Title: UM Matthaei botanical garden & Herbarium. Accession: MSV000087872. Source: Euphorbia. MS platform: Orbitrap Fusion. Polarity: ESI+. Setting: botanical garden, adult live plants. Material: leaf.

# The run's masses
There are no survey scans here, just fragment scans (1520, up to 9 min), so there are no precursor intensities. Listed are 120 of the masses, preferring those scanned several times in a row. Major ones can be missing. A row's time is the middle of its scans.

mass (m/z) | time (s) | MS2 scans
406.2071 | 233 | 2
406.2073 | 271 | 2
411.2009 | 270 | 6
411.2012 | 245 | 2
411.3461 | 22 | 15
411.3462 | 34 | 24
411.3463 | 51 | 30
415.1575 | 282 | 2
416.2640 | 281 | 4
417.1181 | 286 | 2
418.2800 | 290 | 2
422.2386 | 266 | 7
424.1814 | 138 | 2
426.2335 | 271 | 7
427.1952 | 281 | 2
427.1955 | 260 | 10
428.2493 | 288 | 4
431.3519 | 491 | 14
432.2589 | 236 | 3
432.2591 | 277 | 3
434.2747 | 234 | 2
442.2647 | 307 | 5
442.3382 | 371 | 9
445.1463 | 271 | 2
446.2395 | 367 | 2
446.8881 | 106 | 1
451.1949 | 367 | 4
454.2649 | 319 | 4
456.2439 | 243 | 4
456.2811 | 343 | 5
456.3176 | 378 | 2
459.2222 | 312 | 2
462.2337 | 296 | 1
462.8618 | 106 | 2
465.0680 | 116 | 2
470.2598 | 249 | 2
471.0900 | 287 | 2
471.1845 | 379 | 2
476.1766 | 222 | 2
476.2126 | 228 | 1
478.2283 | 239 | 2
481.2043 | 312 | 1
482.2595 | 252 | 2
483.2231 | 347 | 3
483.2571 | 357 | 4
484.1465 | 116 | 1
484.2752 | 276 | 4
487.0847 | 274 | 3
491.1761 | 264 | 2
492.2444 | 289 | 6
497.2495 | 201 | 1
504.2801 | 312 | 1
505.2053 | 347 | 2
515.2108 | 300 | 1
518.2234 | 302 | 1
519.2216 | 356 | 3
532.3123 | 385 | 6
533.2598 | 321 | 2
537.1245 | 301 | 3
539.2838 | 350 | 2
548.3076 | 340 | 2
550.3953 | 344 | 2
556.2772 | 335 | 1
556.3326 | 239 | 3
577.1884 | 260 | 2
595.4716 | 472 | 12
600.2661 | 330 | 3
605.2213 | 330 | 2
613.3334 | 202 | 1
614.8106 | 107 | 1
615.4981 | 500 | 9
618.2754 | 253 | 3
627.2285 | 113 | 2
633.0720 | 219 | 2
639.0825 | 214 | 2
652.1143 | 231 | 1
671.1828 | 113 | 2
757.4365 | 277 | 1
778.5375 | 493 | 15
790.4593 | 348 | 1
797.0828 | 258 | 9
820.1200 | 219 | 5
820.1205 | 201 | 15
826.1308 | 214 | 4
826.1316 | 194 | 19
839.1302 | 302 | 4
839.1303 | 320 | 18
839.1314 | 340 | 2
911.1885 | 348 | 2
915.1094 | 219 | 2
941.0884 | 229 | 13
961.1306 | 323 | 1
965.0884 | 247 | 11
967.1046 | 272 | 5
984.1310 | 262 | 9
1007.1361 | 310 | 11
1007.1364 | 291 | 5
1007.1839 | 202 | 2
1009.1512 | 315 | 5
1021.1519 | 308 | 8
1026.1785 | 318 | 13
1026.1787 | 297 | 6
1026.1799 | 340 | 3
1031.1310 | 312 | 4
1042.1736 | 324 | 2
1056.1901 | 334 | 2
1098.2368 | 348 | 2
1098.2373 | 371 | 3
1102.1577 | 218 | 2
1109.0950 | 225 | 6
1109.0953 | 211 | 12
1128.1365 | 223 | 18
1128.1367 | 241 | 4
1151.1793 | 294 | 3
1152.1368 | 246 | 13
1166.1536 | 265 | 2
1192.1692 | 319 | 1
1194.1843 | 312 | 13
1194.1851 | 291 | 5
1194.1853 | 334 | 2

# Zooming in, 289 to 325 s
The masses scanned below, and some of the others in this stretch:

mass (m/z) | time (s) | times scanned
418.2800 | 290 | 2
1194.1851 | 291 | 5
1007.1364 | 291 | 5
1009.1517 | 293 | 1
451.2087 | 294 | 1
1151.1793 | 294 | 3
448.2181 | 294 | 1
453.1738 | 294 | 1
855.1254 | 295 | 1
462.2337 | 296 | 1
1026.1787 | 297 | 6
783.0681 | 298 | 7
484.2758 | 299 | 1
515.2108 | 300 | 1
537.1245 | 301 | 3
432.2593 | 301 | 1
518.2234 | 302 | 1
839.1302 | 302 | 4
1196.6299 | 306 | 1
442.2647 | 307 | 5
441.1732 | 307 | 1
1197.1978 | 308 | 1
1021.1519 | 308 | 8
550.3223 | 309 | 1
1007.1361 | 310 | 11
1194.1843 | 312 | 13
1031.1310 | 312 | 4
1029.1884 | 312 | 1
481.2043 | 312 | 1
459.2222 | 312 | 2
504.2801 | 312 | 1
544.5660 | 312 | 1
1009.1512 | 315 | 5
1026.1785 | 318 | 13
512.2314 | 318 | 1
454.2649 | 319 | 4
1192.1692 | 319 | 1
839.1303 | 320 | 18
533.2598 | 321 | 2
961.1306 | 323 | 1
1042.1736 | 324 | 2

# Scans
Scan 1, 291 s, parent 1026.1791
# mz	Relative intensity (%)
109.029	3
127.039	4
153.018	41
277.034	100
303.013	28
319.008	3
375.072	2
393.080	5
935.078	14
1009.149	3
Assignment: Best ion formula, uncertain: C45H40NO27+.
Fragment ions:
- 127.039: C6H7O3+
- 153.018: C7H5O4+
- 277.034: C13H9O7+

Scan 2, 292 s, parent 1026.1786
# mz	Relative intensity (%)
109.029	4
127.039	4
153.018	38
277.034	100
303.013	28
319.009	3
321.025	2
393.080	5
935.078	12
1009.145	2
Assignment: Best ion formula, uncertain: C45H40NO27+.
Fragment ions:
- 127.039: C6H7O3+
- 153.018: C7H5O4+
- 277.034: C13H9O7+
- 393.080: C18H17O10+

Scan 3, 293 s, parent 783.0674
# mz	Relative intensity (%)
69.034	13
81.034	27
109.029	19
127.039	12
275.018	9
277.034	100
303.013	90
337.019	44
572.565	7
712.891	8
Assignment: C34H23O22+; most likely C34H22O22 as [M+H]+. No structure assigned.
Fragment ions:
- 69.034: C4H5O+
- 81.034: C5H5O+
- 109.029: C6H5O2+
- 127.039: C6H7O3+
- 275.018: C13H7O7+
- 277.034: C13H9O7+
- 337.019: C14H9O10+

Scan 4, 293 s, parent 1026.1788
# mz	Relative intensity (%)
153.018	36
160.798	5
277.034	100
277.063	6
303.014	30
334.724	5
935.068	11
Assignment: Best ion formula, uncertain: C45H40NO27+.
Fragment ions:
- 153.018: C7H5O4+
- 277.034: C13H9O7+

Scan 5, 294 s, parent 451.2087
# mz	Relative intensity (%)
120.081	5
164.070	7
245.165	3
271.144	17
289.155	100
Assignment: C22H31N2O8+; most likely C22H30N2O8 as [M+H]+. No structure assigned.
Fragment ions:
- 120.081: C8H10N+
- 164.070: C9H10NO2+
- 271.144: C16H19N2O2+
- 289.155: C16H21N2O3+

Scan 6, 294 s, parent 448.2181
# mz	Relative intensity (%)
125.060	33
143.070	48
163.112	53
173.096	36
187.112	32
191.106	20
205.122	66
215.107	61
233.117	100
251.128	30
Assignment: C20H34NO10+; most likely C20H30O10 as [M+NH4]+. No structure assigned.
Ranked candidates for C20H30O10 [M+NH4]+:
- CC(C=CC(=O)O)=CC=CCC(OC1OC(CO)C(O)C(O)C1O)C(C)CC(=O)O, p=41%
- other, p=59%
Fragment ions:
- 125.060: C7H9O2+
- 143.070: C7H11O3+
- 163.112: C11H15O+
- 173.096: C12H13O+
- 187.112: C13H15O+
- 191.106: C12H15O2+
- 205.122: C13H17O2+
- 215.107: C14H15O2+
- 233.117: C14H17O3+
- 251.128: C14H19O4+

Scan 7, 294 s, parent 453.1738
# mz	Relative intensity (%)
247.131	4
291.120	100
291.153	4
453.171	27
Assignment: Comes out with scan 6, and together they fit one molecule, C20H30O10, as [M+NH4]+ there and [M+Na]+ here. The ion is then C20H30NaO10+.
Fragment ions:
- 247.131: C13H20NaO3+
- 291.120: C14H20NaO5+
- 453.171: C20H30NaO10+ (precursor)

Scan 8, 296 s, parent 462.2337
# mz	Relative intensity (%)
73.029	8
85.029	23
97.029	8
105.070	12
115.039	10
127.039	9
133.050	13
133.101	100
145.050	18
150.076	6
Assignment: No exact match. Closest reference: Rosarin, OCC1OC(OCC2OC(OCC=Cc3ccccc3)C(O)C(O)C2O)C(O)C1O ([M+NH4]+ 446.2021), shifted by +16.0313 (+CH4). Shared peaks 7, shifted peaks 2. So [M+NH4]+ of C21H32O10. The scaffold is a hypothesis.
Fragment ions:
- 73.029: C3H5O2+
- 85.029: C4H5O2+
- 97.029: C5H5O2+
- 127.039: C6H7O3+
- 133.050: C5H9O4+
- 133.101: C10H13+
- 145.050: C6H9O4+
- 150.076: C5H12NO4+

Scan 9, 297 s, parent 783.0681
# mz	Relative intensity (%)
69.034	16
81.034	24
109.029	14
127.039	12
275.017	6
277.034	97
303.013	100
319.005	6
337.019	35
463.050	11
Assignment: Composition C34H23O22+; not identified further.
Fragment ions:
- 69.034: C4H5O+
- 81.034: C5H5O+
- 109.029: C6H5O2+
- 127.039: C6H7O3+
- 275.017: C13H7O7+
- 277.034: C13H9O7+
- 337.019: C14H9O10+
- 463.050: C20H15O13+

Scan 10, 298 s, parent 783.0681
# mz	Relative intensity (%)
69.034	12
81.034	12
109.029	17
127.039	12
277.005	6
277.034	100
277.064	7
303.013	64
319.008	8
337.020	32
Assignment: C34H23O22+; most likely C34H22O22 as [M+H]+. No structure assigned.
Fragment ions:
- 69.034: C4H5O+
- 81.034: C5H5O+
- 109.029: C6H5O2+
- 127.039: C6H7O3+
- 277.034: C13H9O7+
- 337.020: C14H9O10+

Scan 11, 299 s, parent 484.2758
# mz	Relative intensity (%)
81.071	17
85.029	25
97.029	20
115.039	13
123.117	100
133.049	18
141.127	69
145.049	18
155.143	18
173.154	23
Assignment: C21H42NO11+; most likely C21H38O11 as [M+NH4]+. No structure assigned.
Fragment ions:
- 81.071: C6H9+
- 85.029: C4H5O2+
- 97.029: C5H5O2+
- 115.039: C5H7O3+
- 123.117: C9H15+
- 133.049: C5H9O4+
- 141.127: C9H17O+
- 145.049: C6H9O4+
- 155.143: C10H19O+
- 173.154: C10H21O2+

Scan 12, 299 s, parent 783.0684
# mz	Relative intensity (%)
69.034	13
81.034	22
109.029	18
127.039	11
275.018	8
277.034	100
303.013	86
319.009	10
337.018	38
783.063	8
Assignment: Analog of Pedunculagin (O=CC1OC(=O)c2cc(O)c(O)c(O)c2-c2c(cc(O)c(O)c2O)C(=O)OC1C1OC(=O)c2cc(O)c(O)c(O)c2-c2c(cc(O)c(O)c2O)C(=O)OCC1O); mass difference -2.0157, -H2. (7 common, 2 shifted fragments) Likely C34H22O22, observed as [M+H]+. The link is tentative.
Fragment ions:
- 69.034: C4H5O+
- 81.034: C5H5O+
- 127.039: C6H7O3+
- 275.018: C13H7O7+
- 277.034: C13H9O7+
- 783.063: C34H23O22+ (precursor)

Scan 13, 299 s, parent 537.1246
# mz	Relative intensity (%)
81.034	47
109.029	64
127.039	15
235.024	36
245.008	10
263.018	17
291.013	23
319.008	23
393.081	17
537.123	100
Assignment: Best ion formula, uncertain: C24H25O14+.
Fragment ions:
- 81.034: C5H5O+
- 109.029: C6H5O2+
- 127.039: C6H7O3+
- 235.024: C11H7O6+
- 263.018: C12H7O7+
- 291.013: C13H7O8+
- 393.081: C18H17O10+
- 537.123: C24H25O14+ (precursor)

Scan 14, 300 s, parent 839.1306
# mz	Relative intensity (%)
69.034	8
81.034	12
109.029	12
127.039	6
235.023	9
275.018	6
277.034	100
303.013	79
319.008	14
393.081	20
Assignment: Composition C38H31O22+; not identified further.
Fragment ions:
- 69.034: C4H5O+
- 81.034: C5H5O+
- 109.029: C6H5O2+
- 127.039: C6H7O3+
- 235.023: C11H7O6+
- 275.018: C13H7O7+
- 277.034: C13H9O7+
- 393.081: C18H17O10+

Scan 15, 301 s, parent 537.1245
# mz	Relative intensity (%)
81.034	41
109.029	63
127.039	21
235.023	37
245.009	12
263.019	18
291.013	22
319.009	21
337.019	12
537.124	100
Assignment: Best ion formula, uncertain: C24H25O14+.
Fragment ions:
- 81.034: C5H5O+
- 109.029: C6H5O2+
- 127.039: C6H7O3+
- 235.023: C11H7O6+
- 263.019: C12H7O7+
- 291.013: C13H7O8+
- 337.019: C14H9O10+
- 537.124: C24H25O14+ (precursor)

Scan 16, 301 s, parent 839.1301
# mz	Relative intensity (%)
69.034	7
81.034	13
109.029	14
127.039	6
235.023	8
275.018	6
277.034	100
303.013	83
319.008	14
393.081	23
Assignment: Composition C38H31O22+; not identified further.
Fragment ions:
- 69.034: C4H5O+
- 81.034: C5H5O+
- 109.029: C6H5O2+
- 127.039: C6H7O3+
- 235.023: C11H7O6+
- 275.018: C13H7O7+
- 277.034: C13H9O7+
- 393.081: C18H17O10+

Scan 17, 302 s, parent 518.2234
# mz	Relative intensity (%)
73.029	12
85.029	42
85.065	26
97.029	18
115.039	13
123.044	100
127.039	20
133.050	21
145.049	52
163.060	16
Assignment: C23H36NO12+; most likely C23H32O12 as [M+NH4]+. No structure assigned.
Fragment ions:
- 73.029: C3H5O2+
- 85.029: C4H5O2+
- 85.065: C5H9O+
- 97.029: C5H5O2+
- 115.039: C5H7O3+
- 123.044: C7H7O2+
- 127.039: C6H7O3+
- 133.050: C5H9O4+
- 145.049: C6H9O4+
- 163.060: C6H11O5+

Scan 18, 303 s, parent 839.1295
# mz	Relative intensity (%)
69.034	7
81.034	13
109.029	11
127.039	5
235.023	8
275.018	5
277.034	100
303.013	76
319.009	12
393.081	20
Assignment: Composition C38H31O22+; not identified further.
Fragment ions:
- 69.034: C4H5O+
- 81.034: C5H5O+
- 109.029: C6H5O2+
- 127.039: C6H7O3+
- 235.023: C11H7O6+
- 275.018: C13H7O7+
- 277.034: C13H9O7+
- 393.081: C18H17O10+

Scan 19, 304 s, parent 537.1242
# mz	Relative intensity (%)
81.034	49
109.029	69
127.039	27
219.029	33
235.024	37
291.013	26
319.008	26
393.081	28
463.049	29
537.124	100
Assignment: Best ion formula, uncertain: C24H25O14+.
Fragment ions:
- 81.034: C5H5O+
- 109.029: C6H5O2+
- 127.039: C6H7O3+
- 219.029: C11H7O5+
- 235.024: C11H7O6+
- 291.013: C13H7O8+
- 393.081: C18H17O10+
- 463.049: C20H15O13+ (loss of C4H10O)
- 537.124: C24H25O14+ (precursor)

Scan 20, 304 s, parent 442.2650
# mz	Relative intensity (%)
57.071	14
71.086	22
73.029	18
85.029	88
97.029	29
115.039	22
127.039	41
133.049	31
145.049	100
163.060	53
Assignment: [M+NH4]+ of C19H36O10: CCCCCCCCOC1OC(COC2OCC(O)C(O)C2O)C(O)C(O)C1O, or an isomer much like it. Class: Fatty Acyls.
Ranked candidates for C19H36O10 [M+NH4]+:
- CCCCCCCCOC1OC(COC2OCC(O)C(O)C2O)C(O)C(O)C1O, p=15%
- other, p=85%
Fragment ions:
- 57.071: C4H9+
- 71.086: C5H11+
- 73.029: C3H5O2+
- 85.029: C4H5O2+
- 97.029: C5H5O2+
- 115.039: C5H7O3+
- 127.039: C6H7O3+
- 133.049: C5H9O4+
- 145.049: C6H9O4+
- 163.060: C6H11O5+

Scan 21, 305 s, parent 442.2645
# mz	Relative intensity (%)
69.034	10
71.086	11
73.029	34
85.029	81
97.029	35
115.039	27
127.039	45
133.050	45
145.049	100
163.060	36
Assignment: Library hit: 2-octoxy-6-[[(2S,3R,4S,5R)-3,4,5-trihydroxyoxan-2-yl]oxymethyl]oxane-3,4,5-triol; C19H36O10; [M+NH4]+; CCCCCCCCOC1OC(COC2OCC(O)C(O)C2O)C(O)C(O)C1O. A positional isomer or stereoisomer could give the same spectrum.
Fragment ions:
- 69.034: C4H5O+
- 73.029: C3H5O2+
- 85.029: C4H5O2+
- 97.029: C5H5O2+
- 115.039: C5H7O3+
- 127.039: C6H7O3+
- 133.050: C5H9O4+
- 145.049: C6H9O4+
- 163.060: C6H11O5+

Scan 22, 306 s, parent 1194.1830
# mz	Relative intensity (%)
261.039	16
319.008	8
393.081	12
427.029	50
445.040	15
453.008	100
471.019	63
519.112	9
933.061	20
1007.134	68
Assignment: No formula scored well. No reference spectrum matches.

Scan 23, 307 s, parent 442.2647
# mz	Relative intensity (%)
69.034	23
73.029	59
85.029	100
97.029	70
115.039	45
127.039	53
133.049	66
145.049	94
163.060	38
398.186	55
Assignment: 2-octoxy-6-[[(2S,3R,4S,5R)-3,4,5-trihydroxyoxan-2-yl]oxymethyl]oxane-3,4,5-triol, C19H36O10, [M+NH4]+, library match (level 2). SMILES OC1COC(OCC2OC(OCCCCCCCC)C(O)C(O)C2O)C(O)C1O No standard was run, so an isomer is possible.
Fragment ions:
- 69.034: C4H5O+
- 73.029: C3H5O2+
- 85.029: C4H5O2+
- 97.029: C5H5O2+
- 115.039: C5H7O3+
- 127.039: C6H7O3+
- 133.049: C5H9O4+
- 145.049: C6H9O4+
- 163.060: C6H11O5+

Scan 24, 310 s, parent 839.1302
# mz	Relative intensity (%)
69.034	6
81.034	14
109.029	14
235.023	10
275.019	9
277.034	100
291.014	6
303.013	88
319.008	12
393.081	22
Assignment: Composition C38H31O22+; not identified further.
Fragment ions:
- 69.034: C4H5O+
- 81.034: C5H5O+
- 109.029: C6H5O2+
- 235.023: C11H7O6+
- 275.019: C13H7O7+
- 277.034: C13H9O7+
- 291.014: C13H7O8+
- 393.081: C18H17O10+

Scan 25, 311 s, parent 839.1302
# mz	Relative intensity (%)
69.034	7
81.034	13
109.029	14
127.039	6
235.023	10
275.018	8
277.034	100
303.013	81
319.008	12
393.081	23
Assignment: Composition C38H31O22+; not identified further.
Fragment ions:
- 69.034: C4H5O+
- 81.034: C5H5O+
- 109.029: C6H5O2+
- 127.039: C6H7O3+
- 235.023: C11H7O6+
- 275.018: C13H7O7+
- 277.034: C13H9O7+
- 393.081: C18H17O10+

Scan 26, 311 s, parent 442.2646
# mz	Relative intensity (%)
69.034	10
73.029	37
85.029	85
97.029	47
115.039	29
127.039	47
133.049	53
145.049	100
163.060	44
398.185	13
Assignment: [M+NH4]+ of 2-octoxy-6-[[(2S,3R,4S,5R)-3,4,5-trihydroxyoxan-2-yl]oxymethyl]oxane-3,4,5-triol (C19H36O10); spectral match. CCCCCCCCOC1OC(COC2OCC(O)C(O)C2O)C(O)C(O)C1O No standard was run, so an isomer is possible.
Fragment ions:
- 69.034: C4H5O+
- 73.029: C3H5O2+
- 85.029: C4H5O2+
- 97.029: C5H5O2+
- 115.039: C5H7O3+
- 127.039: C6H7O3+
- 133.049: C5H9O4+
- 145.049: C6H9O4+
- 163.060: C6H11O5+

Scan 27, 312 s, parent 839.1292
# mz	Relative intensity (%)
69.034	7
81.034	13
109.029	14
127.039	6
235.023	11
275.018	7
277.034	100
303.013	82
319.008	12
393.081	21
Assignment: Composition C38H31O22+; not identified further. Class: Tannins.
Fragment ions:
- 69.034: C4H5O+
- 81.034: C5H5O+
- 109.029: C6H5O2+
- 127.039: C6H7O3+
- 235.023: C11H7O6+
- 275.018: C13H7O7+
- 277.034: C13H9O7+
- 393.081: C18H17O10+

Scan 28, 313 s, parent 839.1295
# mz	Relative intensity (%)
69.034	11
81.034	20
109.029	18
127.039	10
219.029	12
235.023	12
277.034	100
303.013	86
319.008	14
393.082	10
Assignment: Composition C38H31O22+; not identified further. Class: Tannins.
Fragment ions:
- 69.034: C4H5O+
- 81.034: C5H5O+
- 109.029: C6H5O2+
- 127.039: C6H7O3+
- 219.029: C11H7O5+
- 235.023: C11H7O6+
- 277.034: C13H9O7+
- 393.082: C18H17O10+

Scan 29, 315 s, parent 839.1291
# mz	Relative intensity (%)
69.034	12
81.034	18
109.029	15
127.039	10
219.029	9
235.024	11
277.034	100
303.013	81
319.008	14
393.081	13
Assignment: Composition C38H31O22+; not identified further. Class: Tannins.
Fragment ions:
- 69.034: C4H5O+
- 81.034: C5H5O+
- 109.029: C6H5O2+
- 127.039: C6H7O3+
- 219.029: C11H7O5+
- 235.024: C11H7O6+
- 277.034: C13H9O7+
- 393.081: C18H17O10+

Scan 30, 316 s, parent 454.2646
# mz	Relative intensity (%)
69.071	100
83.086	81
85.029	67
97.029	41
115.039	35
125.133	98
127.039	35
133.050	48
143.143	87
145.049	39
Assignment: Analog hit: Linalyl beta-vicianoside | C=CC(C)(CCC=C(C)C)OC1OC(COC2OCC(O)C(O)C2O)C(O)C(O)C1O | [M+NH4]+ | delta -12.0000 | -C. 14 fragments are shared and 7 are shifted. So [M+NH4]+ of C20H36O10. The formula is firmer than the structure.
Fragment ions:
- 69.071: C5H9+
- 83.086: C6H11+
- 85.029: C4H5O2+
- 97.029: C5H5O2+
- 115.039: C5H7O3+
- 125.133: C9H17+
- 127.039: C6H7O3+
- 133.050: C5H9O4+
- 145.049: C6H9O4+

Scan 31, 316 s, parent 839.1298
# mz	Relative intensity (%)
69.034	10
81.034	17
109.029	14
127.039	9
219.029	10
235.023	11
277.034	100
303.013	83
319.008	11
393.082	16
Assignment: Composition C38H31O22+; not identified further. Class: Tannins.
Fragment ions:
- 69.034: C4H5O+
- 81.034: C5H5O+
- 109.029: C6H5O2+
- 127.039: C6H7O3+
- 219.029: C11H7O5+
- 235.023: C11H7O6+
- 277.034: C13H9O7+
- 393.082: C18H17O10+

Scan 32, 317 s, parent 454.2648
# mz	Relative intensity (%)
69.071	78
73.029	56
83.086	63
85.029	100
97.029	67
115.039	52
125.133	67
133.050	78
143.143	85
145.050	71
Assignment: C20H40NO10+; most likely C20H36O10 as [M+NH4]+. No structure assigned. Class: Fatty Acyls.
Fragment ions:
- 69.071: C5H9+
- 73.029: C3H5O2+
- 83.086: C6H11+
- 85.029: C4H5O2+
- 97.029: C5H5O2+
- 115.039: C5H7O3+
- 125.133: C9H17+
- 133.050: C5H9O4+
- 143.143: C9H19O+
- 145.050: C6H9O4+

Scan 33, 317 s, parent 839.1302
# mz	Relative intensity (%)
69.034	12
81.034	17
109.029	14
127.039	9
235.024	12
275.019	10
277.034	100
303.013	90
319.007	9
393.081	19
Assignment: Composition C38H31O22+; not identified further.
Fragment ions:
- 69.034: C4H5O+
- 81.034: C5H5O+
- 109.029: C6H5O2+
- 127.039: C6H7O3+
- 235.024: C11H7O6+
- 275.019: C13H7O7+
- 277.034: C13H9O7+
- 393.081: C18H17O10+

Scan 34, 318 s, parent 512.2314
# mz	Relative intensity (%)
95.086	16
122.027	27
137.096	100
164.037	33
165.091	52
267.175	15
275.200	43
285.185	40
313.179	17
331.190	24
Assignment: Ranked ion formulas (unconfirmed): C25H38NO8S+, score 0.67. If C25H38NO8S+: assigned product ions: 331.190 C20H27O4+, 313.179 C20H25O3+, 285.185 C19H25O2+, 275.200 C18H27O2+, 267.175 C19H23O+, 165.091 C10H13O2+, 164.037 C5H10NO3S+, 137.096 C9H13O+, 95.086 C7H11+. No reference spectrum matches.

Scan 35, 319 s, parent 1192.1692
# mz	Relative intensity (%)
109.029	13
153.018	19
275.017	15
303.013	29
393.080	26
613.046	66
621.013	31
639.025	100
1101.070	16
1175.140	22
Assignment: Losses from the precursor: NH3 to 1175.140. By mass alone: 109.029 C6H5O2+. No formula scored well. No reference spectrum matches.

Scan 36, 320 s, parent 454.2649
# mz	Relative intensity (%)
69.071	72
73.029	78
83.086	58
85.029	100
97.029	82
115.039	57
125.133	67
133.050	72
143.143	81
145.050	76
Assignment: C20H40NO10+; most likely C20H36O10 as [M+NH4]+. No structure assigned.
Fragment ions:
- 69.071: C5H9+
- 73.029: C3H5O2+
- 83.086: C6H11+
- 85.029: C4H5O2+
- 97.029: C5H5O2+
- 115.039: C5H7O3+
- 125.133: C9H17+
- 133.050: C5H9O4+
- 143.143: C9H19O+
- 145.050: C6H9O4+

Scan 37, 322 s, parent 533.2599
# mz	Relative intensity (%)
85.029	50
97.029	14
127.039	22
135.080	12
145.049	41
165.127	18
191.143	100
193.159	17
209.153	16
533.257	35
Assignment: Composition C25H41O12+; not identified further.
Fragment ions:
- 85.029: C4H5O2+
- 97.029: C5H5O2+
- 127.039: C6H7O3+
- 135.080: C9H11O+
- 145.049: C6H9O4+
- 165.127: C11H17O+
- 191.143: C13H19O+
- 193.159: C13H21O+
- 209.153: C13H21O2+
- 533.257: C25H41O12+ (precursor)

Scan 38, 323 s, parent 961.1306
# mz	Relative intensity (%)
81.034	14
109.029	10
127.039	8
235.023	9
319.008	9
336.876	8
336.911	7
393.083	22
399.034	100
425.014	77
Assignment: By mass alone: 127.039 C6H7O3+, 109.029 C6H5O2+, 81.034 C5H5O+. No formula scored well. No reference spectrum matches.

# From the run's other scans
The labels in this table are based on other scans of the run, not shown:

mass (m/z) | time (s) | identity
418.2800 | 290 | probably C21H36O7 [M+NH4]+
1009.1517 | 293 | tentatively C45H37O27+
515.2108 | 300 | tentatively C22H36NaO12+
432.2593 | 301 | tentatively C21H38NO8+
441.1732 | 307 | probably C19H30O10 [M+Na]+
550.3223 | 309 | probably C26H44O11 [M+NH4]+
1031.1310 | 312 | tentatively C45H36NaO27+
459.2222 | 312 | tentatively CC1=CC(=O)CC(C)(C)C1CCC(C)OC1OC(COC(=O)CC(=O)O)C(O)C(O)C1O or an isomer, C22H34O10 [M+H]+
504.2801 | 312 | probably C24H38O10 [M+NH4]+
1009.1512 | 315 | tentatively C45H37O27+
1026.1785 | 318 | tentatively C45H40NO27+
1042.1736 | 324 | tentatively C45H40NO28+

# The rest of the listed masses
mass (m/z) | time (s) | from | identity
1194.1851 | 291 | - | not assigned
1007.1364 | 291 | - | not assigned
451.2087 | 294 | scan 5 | probably C22H30N2O8 [M+H]+
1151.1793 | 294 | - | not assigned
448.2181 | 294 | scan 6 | probably C20H30O10 [M+NH4]+
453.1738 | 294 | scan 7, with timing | probably [M+Na]+ of the molecule that gives 448.2181 (C20H30O10)
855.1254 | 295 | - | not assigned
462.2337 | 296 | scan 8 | probably C21H32O10 [M+NH4]+
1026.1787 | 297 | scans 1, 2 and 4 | tentatively C45H40NO27+
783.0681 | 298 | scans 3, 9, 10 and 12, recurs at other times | probably C34H22O22 [M+H]+ (perhaps background, or a peak's tail)
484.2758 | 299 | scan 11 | probably C21H38O11 [M+NH4]+
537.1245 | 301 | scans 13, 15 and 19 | tentatively C24H25O14+
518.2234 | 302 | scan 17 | probably C23H32O12 [M+NH4]+
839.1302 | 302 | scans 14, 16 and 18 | C38H31O22+
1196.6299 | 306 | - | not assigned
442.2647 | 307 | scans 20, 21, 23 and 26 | CCCCCCCCOC1OC(COC2OCC(O)C(O)C2O)C(O)C(O)C1O or an isomer, C19H36O10 [M+NH4]+
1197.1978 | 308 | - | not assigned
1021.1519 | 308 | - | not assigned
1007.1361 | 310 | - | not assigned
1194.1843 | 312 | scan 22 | not assigned
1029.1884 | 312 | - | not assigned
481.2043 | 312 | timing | probably [M+Na]+ of the molecule that gives 459.2222 (C22H34O10)
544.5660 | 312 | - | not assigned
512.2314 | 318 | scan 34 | not assigned
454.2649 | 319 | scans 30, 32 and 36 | probably C20H36O10 [M+NH4]+
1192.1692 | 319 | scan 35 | not assigned
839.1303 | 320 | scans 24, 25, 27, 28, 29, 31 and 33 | C38H31O22+
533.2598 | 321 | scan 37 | C25H41O12+
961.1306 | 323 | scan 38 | not assigned

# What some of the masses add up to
- At 294 s, 2 masses probably come from one molecule, C20H30O10: 448.2181 [M+NH4]+ and 453.1738 [M+Na]+.
- At 312 s, 2 masses probably come from one molecule, tentatively CC1=CC(=O)CC(C)(C)C1CCC(C)OC1OC(COC(=O)CC(=O)O)C(O)C(O)C1O or an isomer (C22H34O10): 459.2222 [M+H]+ and 481.2043 [M+Na]+.